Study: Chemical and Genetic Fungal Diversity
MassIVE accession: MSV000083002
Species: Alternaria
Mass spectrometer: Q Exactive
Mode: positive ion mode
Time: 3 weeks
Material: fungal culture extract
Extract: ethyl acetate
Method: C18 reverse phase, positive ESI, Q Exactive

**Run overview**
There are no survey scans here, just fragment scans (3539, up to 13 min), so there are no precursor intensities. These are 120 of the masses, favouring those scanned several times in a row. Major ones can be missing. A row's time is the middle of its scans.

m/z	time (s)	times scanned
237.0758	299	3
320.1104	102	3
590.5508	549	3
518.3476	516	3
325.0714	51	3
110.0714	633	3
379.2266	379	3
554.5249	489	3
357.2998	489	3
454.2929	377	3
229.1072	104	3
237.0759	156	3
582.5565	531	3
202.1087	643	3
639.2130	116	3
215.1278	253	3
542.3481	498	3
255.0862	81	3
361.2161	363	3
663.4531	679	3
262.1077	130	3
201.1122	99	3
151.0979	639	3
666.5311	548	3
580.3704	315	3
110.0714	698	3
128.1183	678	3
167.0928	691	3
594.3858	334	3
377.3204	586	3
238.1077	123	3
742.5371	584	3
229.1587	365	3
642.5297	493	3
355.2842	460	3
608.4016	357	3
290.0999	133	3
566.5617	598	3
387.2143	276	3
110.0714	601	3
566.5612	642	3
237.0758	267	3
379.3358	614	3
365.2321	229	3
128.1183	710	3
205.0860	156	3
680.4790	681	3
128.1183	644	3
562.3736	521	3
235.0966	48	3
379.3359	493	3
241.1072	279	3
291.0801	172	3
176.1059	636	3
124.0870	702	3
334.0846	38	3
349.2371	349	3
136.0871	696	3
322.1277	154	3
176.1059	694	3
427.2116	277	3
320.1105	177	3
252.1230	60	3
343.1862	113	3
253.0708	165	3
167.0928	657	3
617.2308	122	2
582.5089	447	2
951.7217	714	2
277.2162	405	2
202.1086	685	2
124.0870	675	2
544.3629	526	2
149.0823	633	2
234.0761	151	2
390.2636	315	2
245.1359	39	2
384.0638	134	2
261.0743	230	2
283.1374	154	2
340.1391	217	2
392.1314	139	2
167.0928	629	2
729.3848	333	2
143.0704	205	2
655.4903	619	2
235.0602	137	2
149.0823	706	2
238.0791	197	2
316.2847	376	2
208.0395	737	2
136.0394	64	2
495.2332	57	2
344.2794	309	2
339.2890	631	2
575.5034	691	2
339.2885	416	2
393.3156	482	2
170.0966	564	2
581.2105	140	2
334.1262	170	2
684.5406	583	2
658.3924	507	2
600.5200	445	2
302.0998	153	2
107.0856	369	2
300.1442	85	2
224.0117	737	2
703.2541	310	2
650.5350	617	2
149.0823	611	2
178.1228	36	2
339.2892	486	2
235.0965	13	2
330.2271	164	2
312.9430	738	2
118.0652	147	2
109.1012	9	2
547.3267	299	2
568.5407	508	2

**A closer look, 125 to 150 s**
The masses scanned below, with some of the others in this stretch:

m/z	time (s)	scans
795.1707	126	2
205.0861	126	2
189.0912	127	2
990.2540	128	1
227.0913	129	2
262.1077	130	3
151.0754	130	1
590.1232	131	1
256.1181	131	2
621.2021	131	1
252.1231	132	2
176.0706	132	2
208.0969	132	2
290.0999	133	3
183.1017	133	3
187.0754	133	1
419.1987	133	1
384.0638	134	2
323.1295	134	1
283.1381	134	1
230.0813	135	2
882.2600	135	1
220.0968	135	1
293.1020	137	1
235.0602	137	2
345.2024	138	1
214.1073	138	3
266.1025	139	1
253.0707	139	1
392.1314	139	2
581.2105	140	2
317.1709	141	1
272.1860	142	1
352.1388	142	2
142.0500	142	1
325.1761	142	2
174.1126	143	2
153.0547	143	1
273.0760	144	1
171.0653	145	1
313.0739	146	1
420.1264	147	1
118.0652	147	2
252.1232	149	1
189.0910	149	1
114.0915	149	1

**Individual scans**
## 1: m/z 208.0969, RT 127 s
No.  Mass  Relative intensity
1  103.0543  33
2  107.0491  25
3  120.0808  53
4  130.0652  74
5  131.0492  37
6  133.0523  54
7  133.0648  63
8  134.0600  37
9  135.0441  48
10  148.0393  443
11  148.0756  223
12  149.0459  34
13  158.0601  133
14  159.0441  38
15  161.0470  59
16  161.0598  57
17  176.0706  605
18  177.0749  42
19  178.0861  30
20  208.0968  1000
Ion C11H14NO3+, likely [M+H]+ of C11H13NO3; structure open. (p = 0.81).
Peak formulas, by exact mass:
m/z 103.0543 C8H7+
m/z 107.0491 C7H7O+
m/z 120.0808 C8H10N+
m/z 130.0652 C9H8N+
m/z 131.0492 C9H7O+
m/z 133.0648 C9H9O+
m/z 134.0600 C8H8NO+
m/z 135.0441 C8H7O2+
m/z 148.0393 C8H6NO2+
m/z 148.0756 C9H10NO+
m/z 158.0601 C10H8NO+
m/z 159.0441 C10H7O2+
m/z 161.0598 C10H9O2+
m/z 176.0706 C10H10NO2+
m/z 178.0861 C10H12NO2+
m/z 208.0968 C11H14NO3+ (precursor)

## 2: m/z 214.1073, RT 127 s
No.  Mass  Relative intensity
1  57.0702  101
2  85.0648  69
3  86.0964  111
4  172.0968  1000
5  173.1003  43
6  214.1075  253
The ion is C10H16NO4+. (p = 1.00).
Peak formulas, by exact mass:
m/z 57.0702 C4H9+
m/z 85.0648 C5H9O+
m/z 86.0964 C5H12N+
m/z 172.0968 C8H14NO3+
m/z 214.1075 C10H16NO4+ (precursor)

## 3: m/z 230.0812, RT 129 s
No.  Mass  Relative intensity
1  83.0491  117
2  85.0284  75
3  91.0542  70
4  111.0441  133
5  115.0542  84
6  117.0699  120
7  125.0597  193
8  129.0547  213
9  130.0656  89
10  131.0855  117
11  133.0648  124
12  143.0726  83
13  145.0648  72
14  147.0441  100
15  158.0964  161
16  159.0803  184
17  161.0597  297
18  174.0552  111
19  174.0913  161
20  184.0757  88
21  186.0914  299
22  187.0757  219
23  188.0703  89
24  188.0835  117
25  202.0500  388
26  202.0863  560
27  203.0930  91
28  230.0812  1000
The ion is C13H12NO3+. Possibly formed in the source. (p = 1.00).
Peak formulas, by exact mass:
m/z 83.0491 C5H7O+
m/z 85.0284 C4H5O2+
m/z 91.0542 C7H7+
m/z 111.0441 C6H7O2+
m/z 115.0542 C9H7+
m/z 117.0699 C9H9+
m/z 125.0597 C7H9O2+
m/z 130.0656 C9H8N+
m/z 131.0855 C10H11+
m/z 133.0648 C9H9O+
m/z 143.0726 C10H9N+•
m/z 145.0648 C10H9O+
m/z 147.0441 C9H7O2+
m/z 158.0964 C11H12N+
m/z 159.0803 C11H11O+
m/z 161.0597 C10H9O2+
m/z 174.0552 C10H8NO2+
m/z 174.0913 C11H12NO+
m/z 184.0757 C12H10NO+
m/z 186.0914 C12H12NO+
m/z 187.0757 C12H11O2+
m/z 188.0703 C11H10NO2+
m/z 188.0835 C12H12O2+•
m/z 202.0500 C11H8NO3+
m/z 202.0863 C12H12NO2+
m/z 230.0812 C13H12NO3+ (precursor)

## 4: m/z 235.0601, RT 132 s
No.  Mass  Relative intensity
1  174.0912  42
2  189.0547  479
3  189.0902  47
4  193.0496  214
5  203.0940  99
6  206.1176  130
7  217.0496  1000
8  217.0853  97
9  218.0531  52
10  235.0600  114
Ion C12H11O5+, likely [M+H]+ of C12H10O5; structure open. (p = 0.90).
Candidates for C12H10O5 [M+H]+, with the chance of each:
0.12 Cc1cc(=O)c2c(CC(=O)O)cc(O)cc2o1
0.08 Anhydrobrazilic Acid, COc1ccc2c(=O)c(CC(=O)O)coc2c1
0.04 6-acetyl-5,7-dihydroxy-2-methylchromen-4-one, CC(=O)c1c(O)cc2oc(C)cc(=O)c2c1O
0.76 something else
Peak formulas, by exact mass:
m/z 189.0547 C11H9O3+
m/z 193.0496 C10H9O4+
m/z 217.0496 C12H9O4+
m/z 235.0600 C12H11O5+ (precursor)

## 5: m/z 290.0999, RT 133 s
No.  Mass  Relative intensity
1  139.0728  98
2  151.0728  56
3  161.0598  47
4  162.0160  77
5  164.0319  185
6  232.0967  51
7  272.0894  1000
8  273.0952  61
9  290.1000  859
Ion C13H17NNaO5+, likely [M+Na]+ of C13H17NO5; structure open. (p = 0.99).
Peak formulas, by exact mass:
m/z 139.0728 C6H12NaO2+
m/z 151.0728 C7H12NaO2+
m/z 161.0598 C10H9O2+
m/z 162.0160 C6H5NNaO3+
m/z 164.0319 C6H7NNaO3+
m/z 232.0967 C13H14NO3+
m/z 272.0894 C13H15NNaO4+
m/z 290.1000 C13H17NNaO5+ (precursor)

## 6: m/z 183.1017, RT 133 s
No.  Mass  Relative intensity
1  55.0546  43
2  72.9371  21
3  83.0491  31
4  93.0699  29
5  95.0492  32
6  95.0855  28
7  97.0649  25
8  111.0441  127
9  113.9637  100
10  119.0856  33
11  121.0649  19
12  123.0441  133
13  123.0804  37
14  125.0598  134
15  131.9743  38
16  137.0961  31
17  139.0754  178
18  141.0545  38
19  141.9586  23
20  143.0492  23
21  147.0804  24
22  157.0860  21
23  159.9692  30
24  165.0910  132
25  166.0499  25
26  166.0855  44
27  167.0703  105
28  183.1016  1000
The ion is C10H15O3+. (p = 1.00).
Peak formulas, by exact mass:
m/z 55.0546 C4H7+
m/z 83.0491 C5H7O+
m/z 93.0699 C7H9+
m/z 95.0492 C6H7O+
m/z 95.0855 C7H11+
m/z 97.0649 C6H9O+
m/z 111.0441 C6H7O2+
m/z 119.0856 C9H11+
m/z 121.0649 C8H9O+
m/z 123.0441 C7H7O2+
m/z 123.0804 C8H11O+
m/z 125.0598 C7H9O2+
m/z 137.0961 C9H13O+
m/z 139.0754 C8H11O2+
m/z 141.0545 C7H9O3+
m/z 147.0804 C10H11O+
m/z 157.0860 C8H13O3+
m/z 165.0910 C10H13O2+
m/z 167.0703 C9H11O3+
m/z 183.1016 C10H15O3+ (precursor)

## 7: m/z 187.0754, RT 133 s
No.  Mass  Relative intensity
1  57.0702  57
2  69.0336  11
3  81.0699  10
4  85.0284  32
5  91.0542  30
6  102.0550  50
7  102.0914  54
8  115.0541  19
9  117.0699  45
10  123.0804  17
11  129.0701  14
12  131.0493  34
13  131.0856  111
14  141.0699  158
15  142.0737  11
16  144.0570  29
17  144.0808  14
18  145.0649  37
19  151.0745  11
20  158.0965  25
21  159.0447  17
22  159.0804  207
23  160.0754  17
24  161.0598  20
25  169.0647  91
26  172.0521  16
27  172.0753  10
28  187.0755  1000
The ion is C12H11O2+. (p = 1.00).
Peak formulas, by exact mass:
m/z 69.0336 C4H5O+
m/z 85.0284 C4H5O2+
m/z 91.0542 C7H7+
m/z 115.0541 C9H7+
m/z 117.0699 C9H9+
m/z 129.0701 C10H9+
m/z 131.0493 C9H7O+
m/z 131.0856 C10H11+
m/z 141.0699 C11H9+
m/z 144.0570 C10H8O+•
m/z 145.0649 C10H9O+
m/z 159.0447 C10H7O2+
m/z 159.0804 C11H11O+
m/z 161.0598 C10H9O2+
m/z 169.0647 C12H9O+
m/z 187.0755 C12H11O2+ (precursor)

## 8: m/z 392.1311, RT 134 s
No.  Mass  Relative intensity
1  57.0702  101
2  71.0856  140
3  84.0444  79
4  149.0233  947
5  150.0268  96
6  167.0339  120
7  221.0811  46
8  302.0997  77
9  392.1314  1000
Small ions: 84.0444 C4H6NO+, 71.0856 C5H11+, 57.0702 C4H9+. Tentative formulas, best first: C17H23NNaO8+, score 0.15.

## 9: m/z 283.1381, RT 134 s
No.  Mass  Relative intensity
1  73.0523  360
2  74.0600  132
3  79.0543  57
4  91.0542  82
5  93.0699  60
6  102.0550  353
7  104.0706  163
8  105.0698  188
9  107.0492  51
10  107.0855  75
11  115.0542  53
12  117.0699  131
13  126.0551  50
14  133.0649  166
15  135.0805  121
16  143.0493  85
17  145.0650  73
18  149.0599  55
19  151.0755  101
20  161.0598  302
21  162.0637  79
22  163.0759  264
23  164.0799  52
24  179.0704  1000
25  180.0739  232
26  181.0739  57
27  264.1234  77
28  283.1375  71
Small ions: 151.0755 C9H11O2+, 135.0805 C9H11O+, 126.0551 C6H8NO2+, 117.0699 C9H9+, 107.0855 C8H11+, 107.0492 C7H7O+, 105.0698 C8H9+, 104.0706 C4H10NO2+, 102.0550 C4H8NO2+, 93.0699 C7H9+, 91.0542 C7H7+, 79.0543 C6H7+, 74.0600 C3H8NO+.

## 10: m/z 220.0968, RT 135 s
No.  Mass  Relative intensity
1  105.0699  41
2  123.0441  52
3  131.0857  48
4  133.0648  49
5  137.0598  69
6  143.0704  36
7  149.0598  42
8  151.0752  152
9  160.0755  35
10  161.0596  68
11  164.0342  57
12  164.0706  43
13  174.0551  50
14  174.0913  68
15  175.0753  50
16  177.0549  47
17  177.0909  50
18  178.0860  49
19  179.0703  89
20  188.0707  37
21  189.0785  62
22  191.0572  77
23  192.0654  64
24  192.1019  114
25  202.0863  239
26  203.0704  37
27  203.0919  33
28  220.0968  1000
The ion is C12H14NO3+. (p = 0.99).
Peak formulas, by exact mass:
m/z 105.0699 C8H9+
m/z 123.0441 C7H7O2+
m/z 131.0857 C10H11+
m/z 133.0648 C9H9O+
m/z 137.0598 C8H9O2+
m/z 143.0704 C7H11O3+
m/z 149.0598 C9H9O2+
m/z 151.0752 C9H11O2+
m/z 160.0755 C10H10NO+
m/z 161.0596 C10H9O2+
m/z 164.0342 C8H6NO3+
m/z 164.0706 C9H10NO2+
m/z 174.0551 C10H8NO2+
m/z 174.0913 C11H12NO+
m/z 175.0753 C11H11O2+
m/z 177.0549 C10H9O3+
m/z 177.0909 C11H13O2+
m/z 178.0860 C10H12NO2+
m/z 179.0703 C10H11O3+
m/z 188.0707 C11H10NO2+
m/z 189.0785 C11H11NO2+•
m/z 191.0572 C10H9NO3+•
m/z 192.0654 C10H10NO3+
m/z 192.1019 C11H14NO2+
m/z 202.0863 C12H12NO2+
m/z 203.0704 C12H11O3+
m/z 220.0968 C12H14NO3+ (precursor)

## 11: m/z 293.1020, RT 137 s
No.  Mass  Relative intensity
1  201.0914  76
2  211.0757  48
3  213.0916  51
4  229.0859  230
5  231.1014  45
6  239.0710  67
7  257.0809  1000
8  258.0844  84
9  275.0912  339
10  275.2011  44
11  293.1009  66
[M+H]+ of C15H16O6. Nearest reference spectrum Altenuene, C1(=O)OC2(C)CC(O)C(O)C=C2c2cc(OC)cc(O)c21; the fit is partial, so an isomer is as likely. Belongs to Organoheterocyclic compounds / Benzopyrans.
Peak formulas, by exact mass:
m/z 201.0914 C13H13O2+
m/z 211.0757 C14H11O2+
m/z 213.0916 C14H13O2+
m/z 229.0859 C14H13O3+
m/z 231.1014 C14H15O3+
m/z 239.0710 C15H11O3+
m/z 257.0809 C15H13O4+
m/z 275.0912 C15H15O5+
m/z 293.1009 C15H17O6+ (precursor)

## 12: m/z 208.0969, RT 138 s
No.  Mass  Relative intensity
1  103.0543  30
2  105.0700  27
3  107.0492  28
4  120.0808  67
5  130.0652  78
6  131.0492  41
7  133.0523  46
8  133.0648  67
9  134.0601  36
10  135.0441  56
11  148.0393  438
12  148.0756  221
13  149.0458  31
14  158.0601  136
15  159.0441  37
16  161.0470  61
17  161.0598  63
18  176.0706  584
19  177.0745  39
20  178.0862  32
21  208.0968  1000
Ion C11H14NO3+, likely [M+H]+ of C11H13NO3; structure open. (p = 0.81).
Peak formulas, by exact mass:
m/z 103.0543 C8H7+
m/z 105.0700 C8H9+
m/z 107.0492 C7H7O+
m/z 120.0808 C8H10N+
m/z 130.0652 C9H8N+
m/z 131.0492 C9H7O+
m/z 133.0648 C9H9O+
m/z 134.0601 C8H8NO+
m/z 135.0441 C8H7O2+
m/z 148.0393 C8H6NO2+
m/z 148.0756 C9H10NO+
m/z 158.0601 C10H8NO+
m/z 159.0441 C10H7O2+
m/z 161.0470 C9H7NO2+•
m/z 161.0598 C10H9O2+
m/z 176.0706 C10H10NO2+
m/z 178.0862 C10H12NO2+
m/z 208.0968 C11H14NO3+ (precursor)

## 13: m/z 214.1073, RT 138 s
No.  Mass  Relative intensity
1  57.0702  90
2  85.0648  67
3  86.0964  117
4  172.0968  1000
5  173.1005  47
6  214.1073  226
The ion is C10H16NO4+. (p = 1.00).
Peak formulas, by exact mass:
m/z 57.0702 C4H9+
m/z 85.0648 C5H9O+
m/z 86.0964 C5H12N+
m/z 172.0968 C8H14NO3+
m/z 214.1073 C10H16NO4+ (precursor)

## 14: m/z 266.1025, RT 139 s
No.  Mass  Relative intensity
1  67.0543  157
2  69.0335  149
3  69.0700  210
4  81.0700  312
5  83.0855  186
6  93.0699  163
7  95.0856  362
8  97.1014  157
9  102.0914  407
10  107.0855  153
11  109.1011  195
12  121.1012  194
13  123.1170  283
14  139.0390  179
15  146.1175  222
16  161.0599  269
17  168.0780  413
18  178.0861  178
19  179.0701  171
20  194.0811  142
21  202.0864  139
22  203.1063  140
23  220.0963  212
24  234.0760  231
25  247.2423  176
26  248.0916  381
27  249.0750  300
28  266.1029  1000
The ion is C13H16NO5+. (p = 0.95).
Peak formulas, by exact mass:
m/z 67.0543 C5H7+
m/z 69.0335 C4H5O+
m/z 69.0700 C5H9+
m/z 81.0700 C6H9+
m/z 83.0855 C6H11+
m/z 93.0699 C7H9+
m/z 95.0856 C7H11+
m/z 97.1014 C7H13+
m/z 102.0914 C5H12NO+
m/z 107.0855 C8H11+
m/z 109.1011 C8H13+
m/z 139.0390 C7H7O3+
m/z 161.0599 C10H9O2+
m/z 168.0780 C9H12O3+•
m/z 178.0861 C10H12NO2+
m/z 179.0701 C10H11O3+
m/z 194.0811 C10H12NO3+
m/z 202.0864 C12H12NO2+
m/z 220.0963 C12H14NO3+
m/z 234.0760 C12H12NO4+
m/z 248.0916 C13H14NO4+
m/z 249.0750 C13H13O5+
m/z 266.1029 C13H16NO5+ (precursor)

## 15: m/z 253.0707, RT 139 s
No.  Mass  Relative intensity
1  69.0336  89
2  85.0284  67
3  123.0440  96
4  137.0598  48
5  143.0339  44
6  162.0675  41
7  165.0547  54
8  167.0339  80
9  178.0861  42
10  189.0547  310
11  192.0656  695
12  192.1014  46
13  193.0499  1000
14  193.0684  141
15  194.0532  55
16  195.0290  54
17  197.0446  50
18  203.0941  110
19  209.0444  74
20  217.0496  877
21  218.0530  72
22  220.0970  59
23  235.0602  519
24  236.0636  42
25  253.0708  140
Ion C12H13O6+, likely [M+H]+ of C12H12O6; structure open. (p = 0.98).
Peak formulas, by exact mass:
m/z 69.0336 C4H5O+
m/z 85.0284 C4H5O2+
m/z 123.0440 C7H7O2+
m/z 137.0598 C8H9O2+
m/z 143.0339 C6H7O4+
m/z 165.0547 C9H9O3+
m/z 167.0339 C8H7O4+
m/z 189.0547 C11H9O3+
m/z 193.0499 C10H9O4+
m/z 195.0290 C9H7O5+
m/z 197.0446 C9H9O5+
m/z 209.0444 C10H9O5+
m/z 217.0496 C12H9O4+
m/z 235.0602 C12H11O5+
m/z 253.0708 C12H13O6+ (precursor)

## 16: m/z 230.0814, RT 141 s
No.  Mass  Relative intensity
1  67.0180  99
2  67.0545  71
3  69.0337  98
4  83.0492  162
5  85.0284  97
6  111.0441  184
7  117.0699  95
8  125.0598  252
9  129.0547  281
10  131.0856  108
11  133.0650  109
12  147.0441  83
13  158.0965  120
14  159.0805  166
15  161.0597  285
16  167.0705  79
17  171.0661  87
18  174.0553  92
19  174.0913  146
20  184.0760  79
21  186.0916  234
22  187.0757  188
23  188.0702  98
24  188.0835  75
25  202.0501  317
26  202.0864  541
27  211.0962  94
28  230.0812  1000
The ion is C13H12NO3+. Possibly formed in the source. (p = 1.00).
Peak formulas, by exact mass:
m/z 67.0180 C4H3O+
m/z 67.0545 C5H7+
m/z 69.0337 C4H5O+
m/z 83.0492 C5H7O+
m/z 85.0284 C4H5O2+
m/z 111.0441 C6H7O2+
m/z 117.0699 C9H9+
m/z 125.0598 C7H9O2+
m/z 131.0856 C10H11+
m/z 133.0650 C9H9O+
m/z 147.0441 C9H7O2+
m/z 158.0965 C11H12N+
m/z 159.0805 C11H11O+
m/z 161.0597 C10H9O2+
m/z 174.0553 C10H8NO2+
m/z 174.0913 C11H12NO+
m/z 184.0760 C12H10NO+
m/z 186.0916 C12H12NO+
m/z 187.0757 C12H11O2+
m/z 188.0702 C11H10NO2+
m/z 188.0835 C12H12O2+•
m/z 202.0501 C11H8NO3+
m/z 202.0864 C12H12NO2+
m/z 230.0812 C13H12NO3+ (precursor)

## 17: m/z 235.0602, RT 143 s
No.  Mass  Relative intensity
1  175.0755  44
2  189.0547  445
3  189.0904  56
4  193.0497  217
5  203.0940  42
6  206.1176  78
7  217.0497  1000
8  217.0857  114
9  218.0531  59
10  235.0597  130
Appears at about the same time as scan 15, and together they fit one molecule, C12H12O6, as [M+H]+ there and [M+H-H2O]+ here. That would make the ion C12H11O5+.
Candidates for C12H10O5 [M+H]+, with the chance of each:
0.12 Cc1cc(=O)c2c(CC(=O)O)cc(O)cc2o1
0.08 Anhydrobrazilic Acid, COc1ccc2c(=O)c(CC(=O)O)coc2c1
0.04 6-acetyl-5,7-dihydroxy-2-methylchromen-4-one, CC(=O)c1c(O)cc2oc(C)cc(=O)c2c1O
0.76 something else
Peak formulas, by exact mass:
m/z 189.0547 C11H9O3+
m/z 193.0497 C10H9O4+
m/z 217.0497 C12H9O4+
m/z 235.0597 C12H11O5+ (precursor)

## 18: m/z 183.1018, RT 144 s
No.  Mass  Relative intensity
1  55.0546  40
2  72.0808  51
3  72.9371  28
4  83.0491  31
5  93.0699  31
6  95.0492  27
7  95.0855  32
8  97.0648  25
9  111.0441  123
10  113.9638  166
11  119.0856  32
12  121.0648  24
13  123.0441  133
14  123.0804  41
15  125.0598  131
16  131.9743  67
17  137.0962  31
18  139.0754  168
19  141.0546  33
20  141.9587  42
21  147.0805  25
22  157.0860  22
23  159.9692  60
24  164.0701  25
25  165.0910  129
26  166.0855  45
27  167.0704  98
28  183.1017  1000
Ion C10H15O3+, likely [M+H]+ of C10H14O3; structure open. (p = 0.80).
Candidates for C10H14O3 [M+H]+, with the chance of each:
0.10 Ramulosin, CC1CC2CCCC(O)=C2C(=O)O1
0.90 something else
Peak formulas, by exact mass:
m/z 55.0546 C4H7+
m/z 83.0491 C5H7O+
m/z 93.0699 C7H9+
m/z 95.0492 C6H7O+
m/z 95.0855 C7H11+
m/z 97.0648 C6H9O+
m/z 111.0441 C6H7O2+
m/z 119.0856 C9H11+
m/z 121.0648 C8H9O+
m/z 123.0441 C7H7O2+
m/z 123.0804 C8H11O+
m/z 125.0598 C7H9O2+
m/z 137.0962 C9H13O+
m/z 139.0754 C8H11O2+
m/z 141.0546 C7H9O3+
m/z 147.0805 C10H11O+
m/z 157.0860 C8H13O3+
m/z 165.0910 C10H13O2+
m/z 167.0704 C9H11O3+
m/z 183.1017 C10H15O3+ (precursor)

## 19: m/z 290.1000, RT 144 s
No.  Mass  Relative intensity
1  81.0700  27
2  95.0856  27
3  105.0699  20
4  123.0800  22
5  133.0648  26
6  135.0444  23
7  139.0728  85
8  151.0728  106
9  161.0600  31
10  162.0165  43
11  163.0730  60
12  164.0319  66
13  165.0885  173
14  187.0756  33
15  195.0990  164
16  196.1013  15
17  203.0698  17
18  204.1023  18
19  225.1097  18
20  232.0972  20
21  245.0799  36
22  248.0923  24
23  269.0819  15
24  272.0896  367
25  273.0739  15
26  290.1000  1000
Ion C13H17NNaO5+, likely [M+Na]+ of C13H17NO5; structure open. (p = 0.99).
Peak formulas, by exact mass:
m/z 81.0700 C6H9+
m/z 95.0856 C7H11+
m/z 105.0699 C8H9+
m/z 123.0800 C8H11O+
m/z 133.0648 C9H9O+
m/z 135.0444 C8H7O2+
m/z 139.0728 C6H12NaO2+
m/z 151.0728 C7H12NaO2+
m/z 161.0600 C10H9O2+
m/z 162.0165 C6H5NNaO3+
m/z 163.0730 C8H12NaO2+
m/z 164.0319 C6H7NNaO3+
m/z 165.0885 C8H14NaO2+
m/z 187.0756 C12H11O2+
m/z 203.0698 C12H11O3+
m/z 204.1023 C12H14NO2+
m/z 232.0972 C13H14NO3+
m/z 248.0923 C13H14NO4+
m/z 272.0896 C13H15NNaO4+
m/z 273.0739 C13H14NaO5+
m/z 290.1000 C13H17NNaO5+ (precursor)

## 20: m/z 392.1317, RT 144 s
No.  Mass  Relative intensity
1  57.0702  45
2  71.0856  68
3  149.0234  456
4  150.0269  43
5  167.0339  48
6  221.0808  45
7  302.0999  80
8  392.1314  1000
Best ion formula, uncertain: C17H23NNaO8+. This ion alone may not settle the call. (p = 0.60).
Peak formulas, by exact mass:
m/z 57.0702 C4H9+
m/z 71.0856 C5H11+
m/z 149.0234 C8H5O3+
m/z 167.0339 C8H7O4+
m/z 221.0808 C12H13O4+
m/z 302.0999 C14H17NNaO5+
m/z 392.1314 C17H23NNaO8+ (precursor)

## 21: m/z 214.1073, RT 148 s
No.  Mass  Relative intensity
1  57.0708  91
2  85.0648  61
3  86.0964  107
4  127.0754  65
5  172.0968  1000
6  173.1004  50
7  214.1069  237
Ion C10H16NO4+, likely [M+H]+ of C10H15NO4; structure open. (p = 0.70).
Peak formulas, by exact mass:
m/z 57.0708 C4H9+
m/z 85.0648 C5H9O+
m/z 86.0964 C5H12N+
m/z 127.0754 C7H11O2+
m/z 172.0968 C8H14NO3+
m/z 214.1069 C10H16NO4+ (precursor)

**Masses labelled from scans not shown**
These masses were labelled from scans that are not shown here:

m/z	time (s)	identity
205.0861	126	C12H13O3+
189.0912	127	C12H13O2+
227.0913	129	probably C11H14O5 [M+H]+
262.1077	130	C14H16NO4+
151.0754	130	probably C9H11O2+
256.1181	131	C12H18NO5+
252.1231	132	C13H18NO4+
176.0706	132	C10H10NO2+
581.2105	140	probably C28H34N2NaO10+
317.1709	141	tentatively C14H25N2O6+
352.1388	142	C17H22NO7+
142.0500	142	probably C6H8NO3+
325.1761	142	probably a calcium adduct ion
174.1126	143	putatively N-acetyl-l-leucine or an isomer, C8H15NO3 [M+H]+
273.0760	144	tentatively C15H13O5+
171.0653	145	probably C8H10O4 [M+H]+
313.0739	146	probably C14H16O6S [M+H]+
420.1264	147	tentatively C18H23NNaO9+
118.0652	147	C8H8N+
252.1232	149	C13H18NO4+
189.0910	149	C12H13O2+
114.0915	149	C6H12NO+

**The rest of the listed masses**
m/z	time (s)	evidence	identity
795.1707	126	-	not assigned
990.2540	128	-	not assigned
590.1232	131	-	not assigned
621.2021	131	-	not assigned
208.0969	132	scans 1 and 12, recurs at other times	probably C11H13NO3 [M+H]+ (perhaps background, or a peak's tail)
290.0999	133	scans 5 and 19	probably C13H17NO5 [M+Na]+
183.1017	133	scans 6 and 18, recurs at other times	probably C10H14O3 [M+H]+ (perhaps background, or a peak's tail)
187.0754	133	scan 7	C12H11O2+
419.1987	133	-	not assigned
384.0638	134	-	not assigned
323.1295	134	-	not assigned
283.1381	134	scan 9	not assigned
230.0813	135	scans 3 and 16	C13H12NO3+
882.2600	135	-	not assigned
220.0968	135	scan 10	C12H14NO3+
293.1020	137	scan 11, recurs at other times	tentatively Altenuene or an isomer, C15H16O6 [M+H]+ (perhaps background, or a peak's tail)
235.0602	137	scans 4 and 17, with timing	probably [M+H-H2O]+ of the molecule that gives 253.0707 (C12H12O6)
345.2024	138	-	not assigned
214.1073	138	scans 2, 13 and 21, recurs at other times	probably C10H15NO4 [M+H]+ (perhaps background, or a peak's tail)
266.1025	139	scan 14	C13H16NO5+
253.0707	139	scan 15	probably C12H12O6 [M+H]+
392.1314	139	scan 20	tentatively C17H23NNaO8+
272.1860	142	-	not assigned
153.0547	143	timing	probably [M+H-H2O]+ of the molecule that gives 171.0653 (C8H10O4)

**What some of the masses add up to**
- At 139 s, 2 masses probably come from one molecule, C12H12O6: 253.0707 [M+H]+ and 235.0602 [M+H-H2O]+.
- At 145 s, 2 masses probably come from one molecule, C8H10O4: 171.0653 [M+H]+ and 153.0547 [M+H-H2O]+.